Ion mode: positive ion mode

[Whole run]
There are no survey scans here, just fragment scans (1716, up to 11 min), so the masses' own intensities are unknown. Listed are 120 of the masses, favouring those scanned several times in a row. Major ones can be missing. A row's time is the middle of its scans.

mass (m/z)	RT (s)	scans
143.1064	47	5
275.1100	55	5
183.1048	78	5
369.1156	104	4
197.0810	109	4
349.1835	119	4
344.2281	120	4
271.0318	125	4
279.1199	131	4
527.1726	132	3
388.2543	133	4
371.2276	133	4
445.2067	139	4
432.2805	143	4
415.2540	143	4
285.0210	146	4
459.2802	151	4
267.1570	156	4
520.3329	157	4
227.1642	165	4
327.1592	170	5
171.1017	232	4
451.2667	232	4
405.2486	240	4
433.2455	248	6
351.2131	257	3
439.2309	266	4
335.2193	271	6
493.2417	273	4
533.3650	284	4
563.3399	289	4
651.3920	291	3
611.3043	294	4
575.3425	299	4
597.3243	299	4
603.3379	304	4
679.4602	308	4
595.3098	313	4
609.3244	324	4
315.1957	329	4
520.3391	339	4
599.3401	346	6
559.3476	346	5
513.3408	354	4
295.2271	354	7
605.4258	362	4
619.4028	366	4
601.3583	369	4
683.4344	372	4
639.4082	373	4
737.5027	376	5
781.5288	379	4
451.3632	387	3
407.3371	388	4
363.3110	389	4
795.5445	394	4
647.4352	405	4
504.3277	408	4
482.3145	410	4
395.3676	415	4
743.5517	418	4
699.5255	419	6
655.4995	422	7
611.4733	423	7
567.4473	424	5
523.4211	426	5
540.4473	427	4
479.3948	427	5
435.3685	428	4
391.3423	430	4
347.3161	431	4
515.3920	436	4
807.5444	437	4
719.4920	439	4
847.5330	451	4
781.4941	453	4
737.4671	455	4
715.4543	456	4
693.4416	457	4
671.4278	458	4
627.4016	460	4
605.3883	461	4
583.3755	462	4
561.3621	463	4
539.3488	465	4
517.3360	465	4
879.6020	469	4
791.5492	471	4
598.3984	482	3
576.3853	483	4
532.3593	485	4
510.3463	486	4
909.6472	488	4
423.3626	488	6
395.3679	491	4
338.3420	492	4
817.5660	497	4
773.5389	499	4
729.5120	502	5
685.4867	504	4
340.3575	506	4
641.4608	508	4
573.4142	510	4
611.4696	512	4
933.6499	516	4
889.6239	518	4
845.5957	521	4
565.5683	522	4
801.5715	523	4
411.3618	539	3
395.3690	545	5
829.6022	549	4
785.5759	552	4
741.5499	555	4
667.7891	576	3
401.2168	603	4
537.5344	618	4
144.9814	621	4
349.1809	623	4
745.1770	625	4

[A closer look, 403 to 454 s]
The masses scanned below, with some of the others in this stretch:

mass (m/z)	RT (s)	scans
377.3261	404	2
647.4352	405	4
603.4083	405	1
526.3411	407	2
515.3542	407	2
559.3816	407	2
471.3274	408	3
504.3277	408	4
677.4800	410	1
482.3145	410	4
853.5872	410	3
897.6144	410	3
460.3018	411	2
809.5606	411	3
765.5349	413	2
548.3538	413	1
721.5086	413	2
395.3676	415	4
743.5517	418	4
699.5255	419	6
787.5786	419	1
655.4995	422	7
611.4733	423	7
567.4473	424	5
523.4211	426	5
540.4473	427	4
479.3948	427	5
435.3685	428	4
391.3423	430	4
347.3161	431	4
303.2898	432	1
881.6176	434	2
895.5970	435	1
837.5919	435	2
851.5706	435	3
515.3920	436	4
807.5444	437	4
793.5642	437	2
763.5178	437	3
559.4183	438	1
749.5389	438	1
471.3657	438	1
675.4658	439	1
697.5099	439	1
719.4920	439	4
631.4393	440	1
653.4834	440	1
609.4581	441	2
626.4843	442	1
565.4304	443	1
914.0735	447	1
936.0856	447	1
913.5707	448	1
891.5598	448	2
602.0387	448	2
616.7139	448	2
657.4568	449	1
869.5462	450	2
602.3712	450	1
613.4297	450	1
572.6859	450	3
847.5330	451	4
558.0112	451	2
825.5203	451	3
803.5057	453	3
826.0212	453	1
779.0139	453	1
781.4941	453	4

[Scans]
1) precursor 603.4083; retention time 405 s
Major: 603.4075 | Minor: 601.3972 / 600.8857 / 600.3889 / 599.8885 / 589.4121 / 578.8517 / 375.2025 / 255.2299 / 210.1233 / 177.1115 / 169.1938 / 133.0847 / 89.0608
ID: Composition C30H60NaO10+; not identified further. This ion alone may not settle the call.

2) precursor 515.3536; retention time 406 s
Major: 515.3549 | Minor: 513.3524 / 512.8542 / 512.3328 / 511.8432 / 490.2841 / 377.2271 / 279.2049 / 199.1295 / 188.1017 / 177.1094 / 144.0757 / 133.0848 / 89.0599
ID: Best ion formula, uncertain: C26H52NaO8+. This scan alone may not settle the call.

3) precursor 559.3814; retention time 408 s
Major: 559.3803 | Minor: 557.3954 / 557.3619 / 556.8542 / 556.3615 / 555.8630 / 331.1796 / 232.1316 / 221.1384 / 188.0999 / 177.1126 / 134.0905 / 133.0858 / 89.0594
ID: Best ion formula, uncertain: C28H56NaO9+. This scan alone may not settle the call.

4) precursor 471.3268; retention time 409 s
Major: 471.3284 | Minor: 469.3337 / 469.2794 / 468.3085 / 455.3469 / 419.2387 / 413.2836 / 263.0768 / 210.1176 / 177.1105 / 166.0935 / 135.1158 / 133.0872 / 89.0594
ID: Best ion formula, uncertain: C24H48NaO7+. This ion alone may not settle the call.

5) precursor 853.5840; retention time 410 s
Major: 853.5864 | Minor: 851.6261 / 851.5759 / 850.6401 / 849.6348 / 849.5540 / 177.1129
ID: Best ion formula, uncertain: C42H86NaO15+. This ion alone may not settle the call.

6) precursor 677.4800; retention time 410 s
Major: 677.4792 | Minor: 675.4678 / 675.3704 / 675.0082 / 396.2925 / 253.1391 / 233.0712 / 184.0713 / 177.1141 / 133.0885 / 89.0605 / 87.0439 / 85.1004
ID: By mass alone: 87.0439 C4H7O2+, 85.1004 C6H13+. No confident formula. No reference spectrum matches.

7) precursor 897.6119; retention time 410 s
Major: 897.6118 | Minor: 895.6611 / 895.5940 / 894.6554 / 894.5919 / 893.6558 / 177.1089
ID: Best ion formula, uncertain: C44H90NaO16+. This ion alone may not settle the call.

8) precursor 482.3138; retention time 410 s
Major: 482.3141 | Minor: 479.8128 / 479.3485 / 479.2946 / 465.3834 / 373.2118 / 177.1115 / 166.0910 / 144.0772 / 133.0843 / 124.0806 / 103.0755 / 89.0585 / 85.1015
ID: By mass alone: 103.0755 C5H11O2+, 85.1015 C6H13+. No confident formula. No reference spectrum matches.

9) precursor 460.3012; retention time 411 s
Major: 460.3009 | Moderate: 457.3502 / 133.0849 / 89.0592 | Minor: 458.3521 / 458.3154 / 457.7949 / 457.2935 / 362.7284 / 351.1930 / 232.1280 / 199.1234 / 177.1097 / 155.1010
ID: By mass alone: 89.0592 C4H9O2+. Commonly read as 89.0592 (polyethylene glycol unit), though other structures fit. No confident formula. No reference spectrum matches.

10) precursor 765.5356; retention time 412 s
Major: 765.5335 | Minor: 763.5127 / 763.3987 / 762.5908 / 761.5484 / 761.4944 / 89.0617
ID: Best ion formula, uncertain: C38H78NaO13+. This ion alone may not settle the call.

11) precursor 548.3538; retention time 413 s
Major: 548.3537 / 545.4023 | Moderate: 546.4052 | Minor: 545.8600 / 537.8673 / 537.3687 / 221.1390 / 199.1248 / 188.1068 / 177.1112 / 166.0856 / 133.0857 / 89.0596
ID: By mass alone: 133.0857 C6H13O3+, 89.0596 C4H9O2+. No confident formula. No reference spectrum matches.

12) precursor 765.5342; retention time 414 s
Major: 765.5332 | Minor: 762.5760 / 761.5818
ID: Best ion formula, uncertain: C38H78NaO13+. This ion alone may not settle the call.

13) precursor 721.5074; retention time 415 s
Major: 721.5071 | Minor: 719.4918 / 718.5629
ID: Best ion formula, uncertain: C36H74NaO12+. This ion alone may not settle the call.

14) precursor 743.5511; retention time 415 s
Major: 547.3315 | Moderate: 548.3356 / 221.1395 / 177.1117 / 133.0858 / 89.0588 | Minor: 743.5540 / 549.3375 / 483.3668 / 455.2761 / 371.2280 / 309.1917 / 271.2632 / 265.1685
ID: Ion C38H79O13+, likely [M+H]+ of C38H78O13; structure open. Estimated probability 0.79. Class: Organooxygen compounds.
Peaks:
743.5540: C38H79O13+ (precursor)
547.3315: C24H51O13+ (C14H28 lost)
371.2280: C16H35O9+
309.1917: C14H29O7+
271.2632: C17H35O2+
177.1117: C8H17O4+
133.0858: C6H13O3+
89.0588: C4H9O2+

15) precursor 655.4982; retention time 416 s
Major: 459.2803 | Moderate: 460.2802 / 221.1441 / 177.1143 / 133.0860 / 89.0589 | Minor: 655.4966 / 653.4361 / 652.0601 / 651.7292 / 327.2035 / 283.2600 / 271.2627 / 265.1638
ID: Best ion formula, uncertain: C34H71O11+. Estimated probability 0.80. Class: Organooxygen compounds. This scan alone may not settle the call.
Possible structures for C34H70O11 [M+H]+ (probability):
CCCCCCCCCCCCCCOCCOCCOCCOCCOCCOCCOCCOCCOCCOCCO 27%
other 73%
Peaks:
655.4966: C34H71O11+ (precursor)
459.2803: C20H43O11+ (C14H28 lost)
271.2627: C17H35O2+
265.1638: C12H25O6+
133.0860: C6H13O3+
89.0589: C4H9O2+

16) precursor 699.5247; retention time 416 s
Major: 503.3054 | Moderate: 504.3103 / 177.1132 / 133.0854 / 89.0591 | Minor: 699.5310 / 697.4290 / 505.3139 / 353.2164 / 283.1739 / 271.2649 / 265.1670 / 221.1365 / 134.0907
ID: Ion C36H75O12+, likely [M+H]+ of C36H74O12; structure open. Estimated probability 0.84. Class: Organooxygen compounds.
Possible structures for C36H74O12 [M+H]+ (probability):
CCCCCCCCCCCCCCOCCOCCOCCOCCOCCOCCOCCOCCOCCOCCOCCO 33%
other 67%
Peaks:
699.5310: C36H75O12+ (precursor)
503.3054: C22H47O12+ (C14H28 lost)
353.2164: C16H33O8+
283.1739: C12H27O7+
133.0854: C6H13O3+
89.0591: C4H9O2+

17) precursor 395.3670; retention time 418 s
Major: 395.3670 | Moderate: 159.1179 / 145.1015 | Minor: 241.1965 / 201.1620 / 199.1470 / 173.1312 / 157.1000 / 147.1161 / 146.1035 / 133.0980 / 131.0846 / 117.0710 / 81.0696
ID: Composition C29H47+; not identified further. This scan alone may not settle the call.

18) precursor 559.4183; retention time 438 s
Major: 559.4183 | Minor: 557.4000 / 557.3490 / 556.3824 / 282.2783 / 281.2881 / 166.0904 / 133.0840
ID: Best ion formula, uncertain: C29H60NaO8+. This scan alone may not settle the call.

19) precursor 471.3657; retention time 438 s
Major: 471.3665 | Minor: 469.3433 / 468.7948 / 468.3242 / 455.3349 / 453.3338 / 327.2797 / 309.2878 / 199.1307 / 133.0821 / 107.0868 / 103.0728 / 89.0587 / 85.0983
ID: Best ion formula, uncertain: C27H51O6+. This scan alone may not settle the call.

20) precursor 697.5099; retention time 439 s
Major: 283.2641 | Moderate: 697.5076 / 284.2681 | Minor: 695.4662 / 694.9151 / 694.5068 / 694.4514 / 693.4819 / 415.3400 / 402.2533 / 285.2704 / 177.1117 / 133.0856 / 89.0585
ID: Best ion formula, uncertain: C36H73O12+. This ion alone may not settle the call. Estimated probability 0.81.
Peaks:
697.5076: C36H73O12+ (precursor)
283.2641: C18H35O2+
133.0856: C6H13O3+

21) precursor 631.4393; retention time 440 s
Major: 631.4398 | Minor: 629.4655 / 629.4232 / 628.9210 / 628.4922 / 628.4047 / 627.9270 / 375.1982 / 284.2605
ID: Best ion formula, uncertain: C32H64NaO10+. This scan alone may not settle the call.

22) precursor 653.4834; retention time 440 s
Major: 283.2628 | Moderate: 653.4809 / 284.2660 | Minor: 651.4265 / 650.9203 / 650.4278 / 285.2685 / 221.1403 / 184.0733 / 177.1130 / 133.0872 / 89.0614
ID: Best ion formula, uncertain: C34H69O11+. This scan alone may not settle the call. Estimated probability 0.80.
Peaks:
653.4809: C34H69O11+ (precursor)
283.2628: C18H35O2+

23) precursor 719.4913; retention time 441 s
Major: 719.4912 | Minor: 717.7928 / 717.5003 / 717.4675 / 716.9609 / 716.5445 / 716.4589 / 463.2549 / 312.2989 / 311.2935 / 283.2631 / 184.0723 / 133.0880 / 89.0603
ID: Best ion formula, uncertain: C36H72NaO12+. This scan alone may not settle the call.

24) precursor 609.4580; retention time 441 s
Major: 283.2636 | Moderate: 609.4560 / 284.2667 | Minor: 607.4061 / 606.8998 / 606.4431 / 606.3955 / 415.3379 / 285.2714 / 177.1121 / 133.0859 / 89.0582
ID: Best ion formula, uncertain: C32H65O10+. This scan alone may not settle the call. Estimated probability 0.81.
Possible structures for C32H64O10 [M+H]+ (probability):
CCCCCCCCCCCCCCCC(=O)OCCOCCOCCOCCOCCOCCOCCOCCO 15%
other 85%
Peaks:
609.4560: C32H65O10+ (precursor)
283.2636: C18H35O2+
133.0859: C6H13O3+

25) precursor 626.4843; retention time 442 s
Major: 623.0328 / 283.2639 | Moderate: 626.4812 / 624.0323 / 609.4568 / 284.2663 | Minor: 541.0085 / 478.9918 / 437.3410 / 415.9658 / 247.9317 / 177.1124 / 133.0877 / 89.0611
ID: Tentatively CCCCCCCCCCCCCCCC(=O)OCCOCCOCCOCCOCCOCCOCCOCCO or a related isomer (C32H64O10, [M+NH4]+).

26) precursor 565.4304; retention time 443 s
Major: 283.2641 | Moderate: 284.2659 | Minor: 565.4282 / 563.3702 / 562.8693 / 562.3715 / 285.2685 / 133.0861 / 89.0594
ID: Tentatively CCCCCCCCCCCCCCCC(=O)OCCOCCOCCOCCOCCOCCOCCO or a related isomer (C30H60O9, [M+H]+). Estimated probability 0.55.
Peaks:
565.4282: C30H61O9+ (precursor)
283.2641: C18H35O2+
89.0594: C4H9O2+

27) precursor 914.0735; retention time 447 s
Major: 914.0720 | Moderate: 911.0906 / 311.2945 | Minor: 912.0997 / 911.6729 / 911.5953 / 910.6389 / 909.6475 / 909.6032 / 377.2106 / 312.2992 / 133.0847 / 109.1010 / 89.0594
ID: By mass alone: 109.1010 C8H13+, 89.0594 C4H9O2+. No confident formula. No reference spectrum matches.

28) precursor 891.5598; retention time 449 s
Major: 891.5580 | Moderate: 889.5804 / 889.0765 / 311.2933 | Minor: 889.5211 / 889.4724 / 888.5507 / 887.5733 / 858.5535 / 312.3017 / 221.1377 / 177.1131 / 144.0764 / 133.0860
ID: By mass alone: 144.0764 C5H10N3O2+, 133.0860 C6H13O3+. No confident formula. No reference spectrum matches.

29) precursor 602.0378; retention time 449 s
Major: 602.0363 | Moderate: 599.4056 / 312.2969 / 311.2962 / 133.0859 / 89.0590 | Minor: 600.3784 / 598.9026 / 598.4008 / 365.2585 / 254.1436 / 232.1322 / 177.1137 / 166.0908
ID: By mass alone: 133.0859 C6H13O3+, 89.0590 C4H9O2+. Commonly read as 133.0859 (polyethylene glycol unit), 89.0590 (polyethylene glycol unit), though other structures fit. No confident formula. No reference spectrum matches.

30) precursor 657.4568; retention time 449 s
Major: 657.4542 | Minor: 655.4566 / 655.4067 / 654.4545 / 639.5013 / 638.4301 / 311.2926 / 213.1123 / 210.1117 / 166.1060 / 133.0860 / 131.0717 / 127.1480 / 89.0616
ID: Best ion formula, uncertain: C36H65O10+.

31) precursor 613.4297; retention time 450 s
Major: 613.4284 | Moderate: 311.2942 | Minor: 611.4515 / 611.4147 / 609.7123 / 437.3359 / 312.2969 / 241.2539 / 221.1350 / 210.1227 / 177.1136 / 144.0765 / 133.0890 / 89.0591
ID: Composition C32H62NaO9+; not identified further. This scan alone may not settle the call.

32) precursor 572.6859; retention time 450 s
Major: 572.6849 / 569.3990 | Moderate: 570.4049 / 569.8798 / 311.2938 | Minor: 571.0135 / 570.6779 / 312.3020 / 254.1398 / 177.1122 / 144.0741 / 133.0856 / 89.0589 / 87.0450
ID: By mass alone: 133.0856 C6H13O3+, 89.0589 C4H9O2+. No confident formula. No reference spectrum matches.

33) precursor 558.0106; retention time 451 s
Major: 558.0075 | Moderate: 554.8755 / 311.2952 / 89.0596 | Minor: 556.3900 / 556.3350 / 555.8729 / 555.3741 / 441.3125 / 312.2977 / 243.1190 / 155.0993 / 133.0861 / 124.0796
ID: By mass alone: 133.0861 C6H13O3+, 89.0596 C4H9O2+. Commonly read as 133.0861 (polyethylene glycol unit), 89.0596 (polyethylene glycol unit), though other structures fit. No confident formula. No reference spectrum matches.

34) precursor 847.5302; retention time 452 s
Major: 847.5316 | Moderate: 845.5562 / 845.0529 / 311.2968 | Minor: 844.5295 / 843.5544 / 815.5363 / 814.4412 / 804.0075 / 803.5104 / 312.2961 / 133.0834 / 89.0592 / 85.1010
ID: By mass alone: 89.0592 C4H9O2+, 85.1010 C6H13+. Commonly read as 89.0592 (polyethylene glycol unit), though other structures fit. No confident formula. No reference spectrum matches.

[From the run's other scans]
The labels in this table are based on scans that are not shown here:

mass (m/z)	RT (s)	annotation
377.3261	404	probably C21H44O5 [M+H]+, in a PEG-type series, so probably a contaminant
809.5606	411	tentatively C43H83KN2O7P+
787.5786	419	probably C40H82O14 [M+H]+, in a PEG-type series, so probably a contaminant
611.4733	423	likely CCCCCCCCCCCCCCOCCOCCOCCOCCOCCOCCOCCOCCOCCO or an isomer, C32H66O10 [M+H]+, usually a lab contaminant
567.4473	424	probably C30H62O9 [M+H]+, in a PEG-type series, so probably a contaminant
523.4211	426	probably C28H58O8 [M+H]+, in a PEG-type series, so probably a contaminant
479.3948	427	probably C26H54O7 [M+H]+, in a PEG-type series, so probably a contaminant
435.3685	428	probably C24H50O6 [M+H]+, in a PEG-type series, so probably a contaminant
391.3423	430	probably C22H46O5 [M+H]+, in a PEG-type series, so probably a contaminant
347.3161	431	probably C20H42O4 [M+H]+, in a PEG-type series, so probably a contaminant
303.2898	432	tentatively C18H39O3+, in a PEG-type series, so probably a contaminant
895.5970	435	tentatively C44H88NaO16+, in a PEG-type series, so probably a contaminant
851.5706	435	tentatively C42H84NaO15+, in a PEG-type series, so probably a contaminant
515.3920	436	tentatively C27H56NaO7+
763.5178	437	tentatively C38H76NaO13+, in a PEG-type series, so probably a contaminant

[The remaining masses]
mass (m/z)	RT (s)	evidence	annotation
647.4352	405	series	probably a PEG-type polymer or detergent, in a series 44.026 Da apart in neutral mass
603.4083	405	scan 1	probably C30H60NaO10+, in a PEG-type series, so probably a contaminant
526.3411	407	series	probably a PEG-type polymer or detergent, in a series 44.026 Da apart in neutral mass
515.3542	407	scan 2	tentatively C26H52NaO8+, in a PEG-type series, so probably a contaminant
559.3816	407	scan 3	tentatively C28H56NaO9+, in a PEG-type series, so probably a contaminant
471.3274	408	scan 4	tentatively C24H48NaO7+, in a PEG-type series, so probably a contaminant
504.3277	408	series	probably a PEG-type polymer or detergent, in a series 44.026 Da apart in neutral mass
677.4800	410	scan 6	not assigned
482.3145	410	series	probably a PEG-type polymer or detergent, in a series 44.026 Da apart in neutral mass
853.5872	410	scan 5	tentatively C42H86NaO15+
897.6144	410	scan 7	tentatively C44H90NaO16+
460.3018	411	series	probably a PEG-type polymer or detergent, in a series 44.026 Da apart in neutral mass
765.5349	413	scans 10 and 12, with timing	probably [M+Na]+ of the molecule that gives 743.5517 (C38H78O13), in a PEG-type series, so probably a contaminant
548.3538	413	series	probably a PEG-type polymer or detergent, in a series 44.026 Da apart in neutral mass
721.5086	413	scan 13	tentatively C36H74NaO12+
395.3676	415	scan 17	probably C29H47+
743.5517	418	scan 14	probably C38H78O13 [M+H]+, in a PEG-type series, so probably a contaminant
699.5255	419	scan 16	probably C36H74O12 [M+H]+, in a PEG-type series, so probably a contaminant
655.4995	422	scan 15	tentatively C34H71O11+, in a PEG-type series, so probably a contaminant
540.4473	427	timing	probably [M+NH4]+ of the molecule that gives 523.4211 (C28H58O8), in a PEG-type series, so probably a contaminant
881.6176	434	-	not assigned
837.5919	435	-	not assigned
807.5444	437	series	probably a PEG-type polymer or detergent, in a series 44.026 Da apart in neutral mass
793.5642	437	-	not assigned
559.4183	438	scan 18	tentatively C29H60NaO8+
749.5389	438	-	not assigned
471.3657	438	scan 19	tentatively C27H51O6+
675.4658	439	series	probably a PEG-type polymer or detergent, in a series 44.026 Da apart in neutral mass
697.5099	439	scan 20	tentatively C36H73O12+
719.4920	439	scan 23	tentatively C36H72NaO12+, in a PEG-type series, so probably a contaminant
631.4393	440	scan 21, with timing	probably [M+Na]+ of the molecule that gives 626.4843 (C32H64O10), usually a lab contaminant
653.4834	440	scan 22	tentatively C34H69O11+
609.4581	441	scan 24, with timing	probably [M+H]+ of the molecule that gives 626.4843 (C32H64O10), usually a lab contaminant
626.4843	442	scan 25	tentatively CCCCCCCCCCCCCCCC(=O)OCCOCCOCCOCCOCCOCCOCCOCCO or an isomer, C32H64O10 [M+NH4]+, usually a lab contaminant
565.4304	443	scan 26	tentatively CCCCCCCCCCCCCCCC(=O)OCCOCCOCCOCCOCCOCCOCCO or an isomer, C30H60O9 [M+H]+, usually a lab contaminant
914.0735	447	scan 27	not assigned
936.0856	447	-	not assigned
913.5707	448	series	probably a PEG-type polymer or detergent, in a series 44.026 Da apart in neutral mass
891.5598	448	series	probably a PEG-type polymer or detergent, in a series 44.026 Da apart in neutral mass
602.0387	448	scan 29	not assigned
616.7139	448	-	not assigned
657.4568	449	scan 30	tentatively C36H65O10+
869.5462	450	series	probably a PEG-type polymer or detergent, in a series 44.026 Da apart in neutral mass
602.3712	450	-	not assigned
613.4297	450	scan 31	probably C32H62NaO9+
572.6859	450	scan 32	not assigned
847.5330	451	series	probably a PEG-type polymer or detergent, in a series 44.026 Da apart in neutral mass
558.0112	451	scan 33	not assigned
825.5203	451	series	probably a PEG-type polymer or detergent, in a series 44.026 Da apart in neutral mass
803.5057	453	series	probably a PEG-type polymer or detergent, in a series 44.026 Da apart in neutral mass
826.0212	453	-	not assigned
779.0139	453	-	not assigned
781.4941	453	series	probably a PEG-type polymer or detergent, in a series 44.026 Da apart in neutral mass

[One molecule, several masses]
- At 418 s, 2 masses probably come from one molecule, C38H78O13, in a PEG-type series, so probably a contaminant: 743.5517 [M+H]+ and 765.5349 [M+Na]+.
- At 426 s, 2 masses probably come from one molecule, C28H58O8, in a PEG-type series, so probably a contaminant: 523.4211 [M+H]+ and 540.4473 [M+NH4]+.
- At 442 s, 3 masses probably come from one molecule, tentatively CCCCCCCCCCCCCCCC(=O)OCCOCCOCCOCCOCCOCCOCCOCCO or an isomer (C32H64O10), usually a lab contaminant: 626.4843 [M+NH4]+, 609.4581 [M+H]+ and 631.4393 [M+Na]+.